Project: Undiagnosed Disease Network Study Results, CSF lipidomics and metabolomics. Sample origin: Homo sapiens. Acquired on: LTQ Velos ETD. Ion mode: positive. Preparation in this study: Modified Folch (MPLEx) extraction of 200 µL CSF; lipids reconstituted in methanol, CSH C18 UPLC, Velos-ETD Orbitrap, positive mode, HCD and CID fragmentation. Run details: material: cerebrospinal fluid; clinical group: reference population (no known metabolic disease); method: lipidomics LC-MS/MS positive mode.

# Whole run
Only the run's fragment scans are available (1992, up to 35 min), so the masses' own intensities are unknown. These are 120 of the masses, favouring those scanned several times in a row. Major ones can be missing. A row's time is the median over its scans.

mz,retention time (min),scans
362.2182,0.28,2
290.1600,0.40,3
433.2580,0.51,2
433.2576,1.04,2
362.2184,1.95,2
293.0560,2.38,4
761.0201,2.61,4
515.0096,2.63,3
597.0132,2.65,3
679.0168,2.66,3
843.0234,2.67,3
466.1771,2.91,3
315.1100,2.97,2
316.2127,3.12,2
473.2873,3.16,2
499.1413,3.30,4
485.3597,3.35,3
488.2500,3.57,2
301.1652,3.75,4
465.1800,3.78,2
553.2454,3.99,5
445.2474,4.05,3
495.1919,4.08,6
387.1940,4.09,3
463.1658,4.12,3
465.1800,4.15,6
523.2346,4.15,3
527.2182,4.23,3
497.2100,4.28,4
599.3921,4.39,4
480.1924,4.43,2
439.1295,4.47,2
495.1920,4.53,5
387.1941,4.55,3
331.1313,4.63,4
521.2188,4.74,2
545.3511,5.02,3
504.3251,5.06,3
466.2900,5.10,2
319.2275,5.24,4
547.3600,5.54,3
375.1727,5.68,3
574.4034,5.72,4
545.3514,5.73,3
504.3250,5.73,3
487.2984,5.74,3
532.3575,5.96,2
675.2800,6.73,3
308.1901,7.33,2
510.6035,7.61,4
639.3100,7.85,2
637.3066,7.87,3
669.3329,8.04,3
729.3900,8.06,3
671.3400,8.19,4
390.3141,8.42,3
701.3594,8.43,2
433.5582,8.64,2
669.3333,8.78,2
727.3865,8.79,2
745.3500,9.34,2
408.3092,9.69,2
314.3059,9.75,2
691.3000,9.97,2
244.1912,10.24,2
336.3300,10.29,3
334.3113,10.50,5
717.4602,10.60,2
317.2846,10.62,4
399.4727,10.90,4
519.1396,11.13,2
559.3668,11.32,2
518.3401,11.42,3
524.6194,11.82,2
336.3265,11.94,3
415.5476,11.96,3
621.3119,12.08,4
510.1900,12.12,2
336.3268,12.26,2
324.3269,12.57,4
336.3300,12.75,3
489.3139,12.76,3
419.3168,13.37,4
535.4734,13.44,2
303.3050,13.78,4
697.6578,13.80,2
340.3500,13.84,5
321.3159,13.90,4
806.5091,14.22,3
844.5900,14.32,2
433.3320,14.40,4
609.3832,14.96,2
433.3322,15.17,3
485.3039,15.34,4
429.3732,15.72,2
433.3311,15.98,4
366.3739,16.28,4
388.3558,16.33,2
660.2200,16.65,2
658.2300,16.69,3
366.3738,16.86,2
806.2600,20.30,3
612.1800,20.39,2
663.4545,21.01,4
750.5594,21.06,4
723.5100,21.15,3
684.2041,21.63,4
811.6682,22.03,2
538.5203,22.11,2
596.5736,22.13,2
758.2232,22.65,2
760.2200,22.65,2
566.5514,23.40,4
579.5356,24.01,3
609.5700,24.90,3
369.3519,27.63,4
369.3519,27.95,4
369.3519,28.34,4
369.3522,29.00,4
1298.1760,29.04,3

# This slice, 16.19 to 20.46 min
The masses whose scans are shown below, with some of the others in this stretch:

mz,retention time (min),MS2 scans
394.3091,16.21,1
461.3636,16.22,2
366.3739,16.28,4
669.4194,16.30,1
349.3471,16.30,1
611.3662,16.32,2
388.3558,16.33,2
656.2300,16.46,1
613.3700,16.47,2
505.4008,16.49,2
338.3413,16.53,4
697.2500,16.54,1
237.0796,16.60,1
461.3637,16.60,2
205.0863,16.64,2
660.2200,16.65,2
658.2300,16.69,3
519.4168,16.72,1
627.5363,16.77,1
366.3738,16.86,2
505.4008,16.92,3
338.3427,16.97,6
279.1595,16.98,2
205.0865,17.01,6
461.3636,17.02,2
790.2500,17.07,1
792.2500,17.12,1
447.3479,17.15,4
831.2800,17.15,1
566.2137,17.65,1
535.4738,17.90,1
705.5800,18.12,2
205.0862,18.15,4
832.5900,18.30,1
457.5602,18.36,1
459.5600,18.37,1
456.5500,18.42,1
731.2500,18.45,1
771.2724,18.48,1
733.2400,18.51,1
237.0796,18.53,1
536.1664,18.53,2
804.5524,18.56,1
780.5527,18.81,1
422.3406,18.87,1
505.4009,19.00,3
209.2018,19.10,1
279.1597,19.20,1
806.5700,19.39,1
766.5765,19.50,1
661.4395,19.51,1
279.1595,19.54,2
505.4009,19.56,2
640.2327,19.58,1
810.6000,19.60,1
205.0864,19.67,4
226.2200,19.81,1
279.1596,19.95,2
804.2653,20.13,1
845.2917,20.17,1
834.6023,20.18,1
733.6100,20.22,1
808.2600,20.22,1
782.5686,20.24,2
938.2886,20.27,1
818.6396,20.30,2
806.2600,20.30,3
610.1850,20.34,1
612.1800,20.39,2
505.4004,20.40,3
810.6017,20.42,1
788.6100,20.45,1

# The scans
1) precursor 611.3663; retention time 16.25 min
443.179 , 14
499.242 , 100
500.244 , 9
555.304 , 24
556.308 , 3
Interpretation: Ion formula probably C40H52O3P+. Estimated probability 0.66. Class: Benzene and substituted derivatives.
Peak assignments: 443.179 C28H28O3P+; 499.242 C32H36O3P+; 555.304 C36H44O3P+ loss of C4H8
Structure candidates for C40H51O3P [M+H]+, most likely first: CC(C)(C)c1ccc(OP(Oc2ccc(-c3ccccc3)cc2)Oc2ccc(C(C)(C)C)cc2C(C)(C)C)c(C(C)(C)C)c1 (in silico), p=0.10; other, p=0.90

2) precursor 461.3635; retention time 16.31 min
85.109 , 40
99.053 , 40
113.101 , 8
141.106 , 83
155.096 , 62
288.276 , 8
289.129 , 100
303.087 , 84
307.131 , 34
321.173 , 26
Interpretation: Ion formula probably C29H49O4+. This scan alone may not settle the call. Some main peaks are unassigned, so the spectrum may be mixed.

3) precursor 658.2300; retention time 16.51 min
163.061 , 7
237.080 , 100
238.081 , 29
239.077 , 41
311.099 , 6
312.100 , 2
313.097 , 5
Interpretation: Ranked ion formulas (unconfirmed): C34H38ClN3NaO7+, score 0.11. Small ions: 163.061 C6H11O5+.

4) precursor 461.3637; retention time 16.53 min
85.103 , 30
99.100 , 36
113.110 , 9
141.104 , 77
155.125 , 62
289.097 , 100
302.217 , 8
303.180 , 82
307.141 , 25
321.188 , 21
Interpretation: Ion formula probably C29H49O4+. This scan alone may not settle the call. Some main peaks are unassigned, so the spectrum may be mixed.

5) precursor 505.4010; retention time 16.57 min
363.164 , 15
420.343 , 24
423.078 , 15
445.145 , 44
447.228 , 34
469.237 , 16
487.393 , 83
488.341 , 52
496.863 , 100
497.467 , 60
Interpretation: Ion formula probably C30H53N2O4+. This scan alone may not settle the call.

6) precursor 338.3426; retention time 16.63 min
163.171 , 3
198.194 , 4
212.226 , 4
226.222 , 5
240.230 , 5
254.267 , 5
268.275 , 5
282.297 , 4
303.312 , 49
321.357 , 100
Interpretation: Ion formula C22H44NO+; adduct and structure open. This scan alone may not settle the call. Some main peaks are unassigned, so the spectrum may be mixed.

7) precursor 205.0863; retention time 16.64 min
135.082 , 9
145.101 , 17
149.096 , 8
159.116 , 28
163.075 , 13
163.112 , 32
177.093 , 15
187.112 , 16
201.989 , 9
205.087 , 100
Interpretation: Ion formula probably C12H13O3+. This scan alone may not settle the call.

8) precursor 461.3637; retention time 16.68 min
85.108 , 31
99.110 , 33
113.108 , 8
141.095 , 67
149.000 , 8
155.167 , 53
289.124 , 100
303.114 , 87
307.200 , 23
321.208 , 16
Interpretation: Ion formula probably C29H49O4+. This scan alone may not settle the call. Some main peaks are unassigned, so the spectrum may be mixed.

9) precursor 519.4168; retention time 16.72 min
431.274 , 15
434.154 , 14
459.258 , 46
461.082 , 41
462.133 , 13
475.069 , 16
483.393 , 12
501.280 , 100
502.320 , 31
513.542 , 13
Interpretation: Ion formula probably C31H55N2O4+. This scan alone may not settle the call.

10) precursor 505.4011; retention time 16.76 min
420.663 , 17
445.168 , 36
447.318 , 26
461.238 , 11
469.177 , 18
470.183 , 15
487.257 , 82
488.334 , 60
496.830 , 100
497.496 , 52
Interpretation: Ion formula probably C30H53N2O4+. This scan alone may not settle the call. Some main peaks are unassigned, so the spectrum may be mixed.

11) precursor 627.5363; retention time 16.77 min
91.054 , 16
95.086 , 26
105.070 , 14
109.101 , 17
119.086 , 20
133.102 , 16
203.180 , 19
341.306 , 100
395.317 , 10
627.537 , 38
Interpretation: Ion formula probably C41H71O4+.
Peak assignments: 91.054 C7H7+; 95.086 C7H11+; 105.070 C8H9+; 109.101 C8H13+; 119.086 C9H11+; 133.102 C10H13+; 203.180 C15H23+; 341.306 C21H41O3+; 395.317 C24H43O4+; 627.537 C41H71O4+ (precursor)

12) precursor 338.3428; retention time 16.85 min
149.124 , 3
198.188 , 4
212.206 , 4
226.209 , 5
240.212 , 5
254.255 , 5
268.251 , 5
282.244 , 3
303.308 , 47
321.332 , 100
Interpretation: Ion formula C22H44NO+; adduct and structure open. This scan alone may not settle the call. Some main peaks are unassigned, so the spectrum may be mixed.

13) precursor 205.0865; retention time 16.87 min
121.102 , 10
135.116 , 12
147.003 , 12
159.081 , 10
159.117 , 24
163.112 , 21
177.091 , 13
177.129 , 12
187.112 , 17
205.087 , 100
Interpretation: Ion formula probably C12H13O3+. This scan alone may not settle the call.

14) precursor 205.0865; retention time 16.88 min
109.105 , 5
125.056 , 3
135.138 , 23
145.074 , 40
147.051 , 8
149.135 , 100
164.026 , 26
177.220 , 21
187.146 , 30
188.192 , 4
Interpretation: Ion formula probably C12H13O3+. This scan alone may not settle the call. Some main peaks are unassigned, so the spectrum may be mixed.

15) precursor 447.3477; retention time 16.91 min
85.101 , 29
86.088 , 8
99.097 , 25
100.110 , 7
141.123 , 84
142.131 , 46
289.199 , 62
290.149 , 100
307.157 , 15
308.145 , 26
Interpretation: Ion formula probably C28H47O4+. Some main peaks are unassigned, so the spectrum may be mixed.

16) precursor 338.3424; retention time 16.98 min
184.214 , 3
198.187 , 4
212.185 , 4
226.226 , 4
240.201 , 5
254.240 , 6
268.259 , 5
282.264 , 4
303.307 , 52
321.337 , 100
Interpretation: Ion formula C22H44NO+; adduct and structure open. This scan alone may not settle the call.

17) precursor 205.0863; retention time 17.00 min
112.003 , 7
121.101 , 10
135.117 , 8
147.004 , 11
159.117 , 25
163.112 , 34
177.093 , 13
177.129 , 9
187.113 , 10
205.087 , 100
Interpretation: Ion formula probably C12H13O3+. This scan alone may not settle the call.

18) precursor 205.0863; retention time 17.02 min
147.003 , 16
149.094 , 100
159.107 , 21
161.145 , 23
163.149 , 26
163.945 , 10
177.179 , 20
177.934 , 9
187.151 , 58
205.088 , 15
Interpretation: Ion formula probably C12H13O3+. This scan alone may not settle the call. Some main peaks are unassigned, so the spectrum may be mixed.

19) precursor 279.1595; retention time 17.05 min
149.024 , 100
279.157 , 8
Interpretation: C16H23O4+; most likely C16H22O4 as [M+H]+. No structure assigned. Estimated probability 0.86. Class: Benzene and substituted derivatives.
Peak assignments: 149.024 C8H5O3+; 279.157 C16H23O4+ (precursor)
Structure candidates for C16H22O4 [M+H]+, most likely first: Dibutyl phthalate, CCCCOC(=O)c1ccccc1C(=O)OCCCC, p=0.34; Octyl hydrogen phthalate, CCCCCCCCOC(=O)c1ccccc1C(=O)O, p=0.05; Diisobutyl phthalate, CC(C)COC(=O)c1ccccc1C(=O)OCC(C)C, p=0.04; other, p=0.57

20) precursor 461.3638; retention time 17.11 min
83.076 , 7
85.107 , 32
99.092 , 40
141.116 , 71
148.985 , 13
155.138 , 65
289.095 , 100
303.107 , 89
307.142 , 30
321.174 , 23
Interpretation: Ion formula probably C29H49O4+. This scan alone may not settle the call. Some main peaks are unassigned, so the spectrum may be mixed.

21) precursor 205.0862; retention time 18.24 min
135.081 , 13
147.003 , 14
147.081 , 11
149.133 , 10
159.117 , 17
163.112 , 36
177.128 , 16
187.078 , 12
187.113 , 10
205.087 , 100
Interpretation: Ion formula probably C12H13O3+. This scan alone may not settle the call.

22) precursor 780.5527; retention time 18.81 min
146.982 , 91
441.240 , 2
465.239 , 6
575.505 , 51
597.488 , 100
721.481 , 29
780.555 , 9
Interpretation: C42H80NNaO8P+; most likely C42H80NO8P as [M+Na]+. No structure assigned. Estimated probability 0.83.
Peak assignments: 146.982 C2H5NaO4P+; 465.239 C23H39NaO6P+; 575.505 C37H67O4+; 721.481 C39H71NaO8P+ loss of C3H9N; 780.555 C42H80NNaO8P+ (precursor)

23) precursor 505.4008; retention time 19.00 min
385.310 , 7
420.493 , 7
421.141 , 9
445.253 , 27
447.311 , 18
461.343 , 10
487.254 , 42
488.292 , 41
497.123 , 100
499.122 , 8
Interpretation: Ion formula probably C30H53N2O4+. This scan alone may not settle the call.

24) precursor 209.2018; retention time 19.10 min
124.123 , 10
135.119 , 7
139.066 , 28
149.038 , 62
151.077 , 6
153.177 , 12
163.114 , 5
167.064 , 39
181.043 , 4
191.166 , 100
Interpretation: Ion formula C13H25N2+; adduct and structure open. This scan alone may not settle the call.

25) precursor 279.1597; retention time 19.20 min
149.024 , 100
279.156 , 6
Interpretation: C16H23O4+; most likely C16H22O4 as [M+H]+. No structure assigned. Estimated probability 0.86. Class: Benzene and substituted derivatives.
Peak assignments: 149.024 C8H5O3+
Structure candidates for C16H22O4 [M+H]+, most likely first: Dibutyl phthalate, CCCCOC(=O)c1ccccc1C(=O)OCCCC, p=0.35; Octyl hydrogen phthalate, CCCCCCCCOC(=O)c1ccccc1C(=O)O, p=0.06; Diisobutyl phthalate, CC(C)COC(=O)c1ccccc1C(=O)OCC(C)C, p=0.05; other, p=0.54

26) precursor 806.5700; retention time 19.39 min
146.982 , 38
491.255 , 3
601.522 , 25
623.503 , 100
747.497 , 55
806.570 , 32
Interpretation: Probably PC 36:3, C44H82NO8P, as [M+Na]+. Estimated probability 0.83.
Peak assignments: 146.982 C2H5NaO4P+; 601.522 C39H69O4+; 747.497 C41H73NaO8P+ loss of C3H9N; 806.570 C44H82NNaO8P+ (precursor)

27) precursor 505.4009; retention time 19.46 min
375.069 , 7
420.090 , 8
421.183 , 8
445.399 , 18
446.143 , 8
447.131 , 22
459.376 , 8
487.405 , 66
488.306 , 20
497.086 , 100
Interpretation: Ion formula probably C30H53N2O4+. This scan alone may not settle the call.

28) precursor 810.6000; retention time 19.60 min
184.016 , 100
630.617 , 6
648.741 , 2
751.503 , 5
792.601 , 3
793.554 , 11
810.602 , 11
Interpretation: Ion formula probably C46H85NO8P+. This scan alone may not settle the call. Estimated probability 0.87.
Peak assignments: 184.016 C7H7NO3P+; 810.602 C46H85NO8P+ (precursor)

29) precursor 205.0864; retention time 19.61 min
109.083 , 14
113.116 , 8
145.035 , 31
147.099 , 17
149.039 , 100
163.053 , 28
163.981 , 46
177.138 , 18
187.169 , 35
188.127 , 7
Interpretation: Ion formula probably C12H13O3+. Some main peaks are unassigned, so the spectrum may be mixed.

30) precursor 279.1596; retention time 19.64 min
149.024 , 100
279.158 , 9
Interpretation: Tentatively Dibutyl phthalate, CCCCOC(=O)c1ccccc1C(=O)OCCCC or a related isomer (C16H22O4, [M+H]+). Estimated probability 0.52.
Peak assignments: 149.024 C8H5O3+; 279.158 C16H23O4+ (precursor)

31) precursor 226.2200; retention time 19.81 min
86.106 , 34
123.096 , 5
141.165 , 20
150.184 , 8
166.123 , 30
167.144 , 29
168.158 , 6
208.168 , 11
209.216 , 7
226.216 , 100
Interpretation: Unknown.

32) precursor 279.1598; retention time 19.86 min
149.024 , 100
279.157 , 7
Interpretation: C16H23O4+; most likely C16H22O4 as [M+H]+. No structure assigned. Estimated probability 0.96.
Peak assignments: 149.024 C8H5O3+; 279.157 C16H23O4+ (precursor)
Structure candidates for C16H22O4 [M+H]+, most likely first: Dibutyl phthalate, CCCCOC(=O)c1ccccc1C(=O)OCCCC, p=0.26; Octyl hydrogen phthalate, CCCCCCCCOC(=O)c1ccccc1C(=O)O, p=0.06; Diisobutyl phthalate, CC(C)COC(=O)c1ccccc1C(=O)OCC(C)C, p=0.05; other, p=0.63

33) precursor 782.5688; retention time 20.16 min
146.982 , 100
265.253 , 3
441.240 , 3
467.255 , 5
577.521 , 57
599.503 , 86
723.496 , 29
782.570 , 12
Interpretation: Lipid PC 34:1 (C42H82NO8P, [M+Na]+); chains and positions are not fixed. Estimated probability 0.97.
Peak assignments: 146.982 C2H5NaO4P+; 467.255 C23H41NaO6P+; 577.521 C37H69O4+; 599.503 C37H68NaO4+; 723.496 C39H73NaO8P+ loss of C3H9N; 782.570 C42H82NNaO8P+ (precursor)

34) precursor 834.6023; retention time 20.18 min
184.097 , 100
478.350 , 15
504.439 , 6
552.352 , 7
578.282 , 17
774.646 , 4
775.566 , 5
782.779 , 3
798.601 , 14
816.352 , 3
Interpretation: Probably PC 40:6, C48H84NO8P, as [M+H]+. Estimated probability 0.79.
Peak assignments: 184.097 C9H14NO3+; 775.566 C46H80O7P+ loss of C2H5NO

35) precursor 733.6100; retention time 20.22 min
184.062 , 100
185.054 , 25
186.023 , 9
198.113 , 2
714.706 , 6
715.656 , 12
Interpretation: Ion formula probably C42H86O7P+. This scan alone may not settle the call. Some main peaks are unassigned, so the spectrum may be mixed.

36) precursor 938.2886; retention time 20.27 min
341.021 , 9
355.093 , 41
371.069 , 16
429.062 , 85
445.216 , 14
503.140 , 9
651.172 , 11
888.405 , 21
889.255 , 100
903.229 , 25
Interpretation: Reads as siloxane background ion. This scan alone may not settle the call. Estimated probability 0.93.

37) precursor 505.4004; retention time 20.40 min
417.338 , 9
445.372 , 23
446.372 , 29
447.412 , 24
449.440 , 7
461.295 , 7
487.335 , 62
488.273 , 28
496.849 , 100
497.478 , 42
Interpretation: Ion formula probably C30H53N2O4+. This scan alone may not settle the call.

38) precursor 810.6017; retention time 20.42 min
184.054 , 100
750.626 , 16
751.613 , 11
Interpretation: Ion formula probably C46H85NO8P+. Some main peaks are unassigned, so the spectrum may be mixed.

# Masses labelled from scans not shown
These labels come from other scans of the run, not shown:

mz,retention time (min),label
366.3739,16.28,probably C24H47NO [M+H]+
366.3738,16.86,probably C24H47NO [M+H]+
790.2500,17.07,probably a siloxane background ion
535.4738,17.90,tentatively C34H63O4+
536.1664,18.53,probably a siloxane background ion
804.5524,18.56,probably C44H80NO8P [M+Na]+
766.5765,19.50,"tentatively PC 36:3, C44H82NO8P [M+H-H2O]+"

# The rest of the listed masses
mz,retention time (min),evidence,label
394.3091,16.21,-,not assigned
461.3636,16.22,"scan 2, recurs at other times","tentatively C29H49O4+ (the spectrum may be mixed) (perhaps background, or a peak's tail)"
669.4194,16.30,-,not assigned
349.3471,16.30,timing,probably [M+H-NH3]+ of the molecule that gives 366.3739 (C24H47NO)
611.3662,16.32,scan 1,tentatively C40H52O3P+
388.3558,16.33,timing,probably [M+Na]+ of the molecule that gives 366.3739 (C24H47NO)
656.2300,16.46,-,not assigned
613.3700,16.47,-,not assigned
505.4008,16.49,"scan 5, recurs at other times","tentatively C30H53N2O4+ (perhaps background, or a peak's tail)"
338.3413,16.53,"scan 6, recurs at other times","probably C22H44NO+ (the spectrum may be mixed) (perhaps background, or a peak's tail)"
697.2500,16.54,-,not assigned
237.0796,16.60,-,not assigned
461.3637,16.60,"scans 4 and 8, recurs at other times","tentatively C29H49O4+ (the spectrum may be mixed) (perhaps background, or a peak's tail)"
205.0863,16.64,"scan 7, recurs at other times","tentatively C12H13O3+ (perhaps background, or a peak's tail)"
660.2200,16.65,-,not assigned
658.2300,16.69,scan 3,not assigned
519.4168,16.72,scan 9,tentatively C31H55N2O4+
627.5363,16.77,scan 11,tentatively C41H71O4+
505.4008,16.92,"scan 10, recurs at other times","tentatively C30H53N2O4+ (the spectrum may be mixed) (perhaps background, or a peak's tail)"
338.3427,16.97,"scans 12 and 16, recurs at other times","probably C22H44NO+ (the spectrum may be mixed) (perhaps background, or a peak's tail)"
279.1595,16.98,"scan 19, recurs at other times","probably C16H22O4 [M+H]+ (perhaps background, or a peak's tail)"
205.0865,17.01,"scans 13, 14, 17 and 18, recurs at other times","tentatively C12H13O3+ (perhaps background, or a peak's tail)"
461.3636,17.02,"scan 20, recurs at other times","tentatively C29H49O4+ (the spectrum may be mixed) (perhaps background, or a peak's tail)"
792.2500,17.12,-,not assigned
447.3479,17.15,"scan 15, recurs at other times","tentatively C28H47O4+ (the spectrum may be mixed) (perhaps background, or a peak's tail)"
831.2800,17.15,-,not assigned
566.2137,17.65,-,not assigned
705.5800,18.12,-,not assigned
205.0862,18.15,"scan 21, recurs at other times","tentatively C12H13O3+ (perhaps background, or a peak's tail)"
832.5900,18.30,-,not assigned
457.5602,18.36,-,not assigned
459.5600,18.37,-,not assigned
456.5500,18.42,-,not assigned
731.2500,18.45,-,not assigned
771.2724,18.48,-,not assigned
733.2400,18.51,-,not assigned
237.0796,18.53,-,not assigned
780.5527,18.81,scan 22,probably C42H80NO8P [M+Na]+
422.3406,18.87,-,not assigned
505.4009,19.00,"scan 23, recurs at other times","tentatively C30H53N2O4+ (perhaps background, or a peak's tail)"
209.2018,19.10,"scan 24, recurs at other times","probably C13H25N2+ (perhaps background, or a peak's tail)"
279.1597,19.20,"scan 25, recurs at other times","probably C16H22O4 [M+H]+ (perhaps background, or a peak's tail)"
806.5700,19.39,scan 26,"likely PC 36:3, C44H82NO8P [M+Na]+"
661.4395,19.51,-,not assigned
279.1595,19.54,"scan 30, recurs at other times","tentatively Dibutyl phthalate or an isomer, C16H22O4 [M+H]+, usually a lab contaminant (perhaps background, or a peak's tail)"
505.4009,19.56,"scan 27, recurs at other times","tentatively C30H53N2O4+ (perhaps background, or a peak's tail)"
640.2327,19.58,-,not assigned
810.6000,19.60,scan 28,tentatively C46H85NO8P+
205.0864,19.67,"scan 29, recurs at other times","tentatively C12H13O3+ (the spectrum may be mixed) (perhaps background, or a peak's tail)"
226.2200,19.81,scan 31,not assigned
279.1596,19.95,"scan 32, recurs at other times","probably C16H22O4 [M+H]+ (perhaps background, or a peak's tail)"
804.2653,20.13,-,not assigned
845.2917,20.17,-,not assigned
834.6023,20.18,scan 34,"likely PC 40:6, C48H84NO8P [M+H]+"
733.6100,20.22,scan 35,tentatively C42H86O7P+ (the spectrum may be mixed)
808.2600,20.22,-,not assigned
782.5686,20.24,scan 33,"PC 34:1, C42H82NO8P [M+Na]+"
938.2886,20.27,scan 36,probably a siloxane background ion
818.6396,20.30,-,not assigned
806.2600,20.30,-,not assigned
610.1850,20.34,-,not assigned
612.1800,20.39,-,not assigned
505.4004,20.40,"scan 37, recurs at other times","tentatively C30H53N2O4+ (perhaps background, or a peak's tail)"
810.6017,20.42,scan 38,tentatively C46H85NO8P+ (the spectrum may be mixed)
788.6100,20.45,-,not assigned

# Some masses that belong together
- At 16.28 min, 3 masses probably come from one molecule, C24H47NO: 366.3739 [M+H]+, 388.3558 [M+Na]+ and 349.3471 [M+H-NH3]+.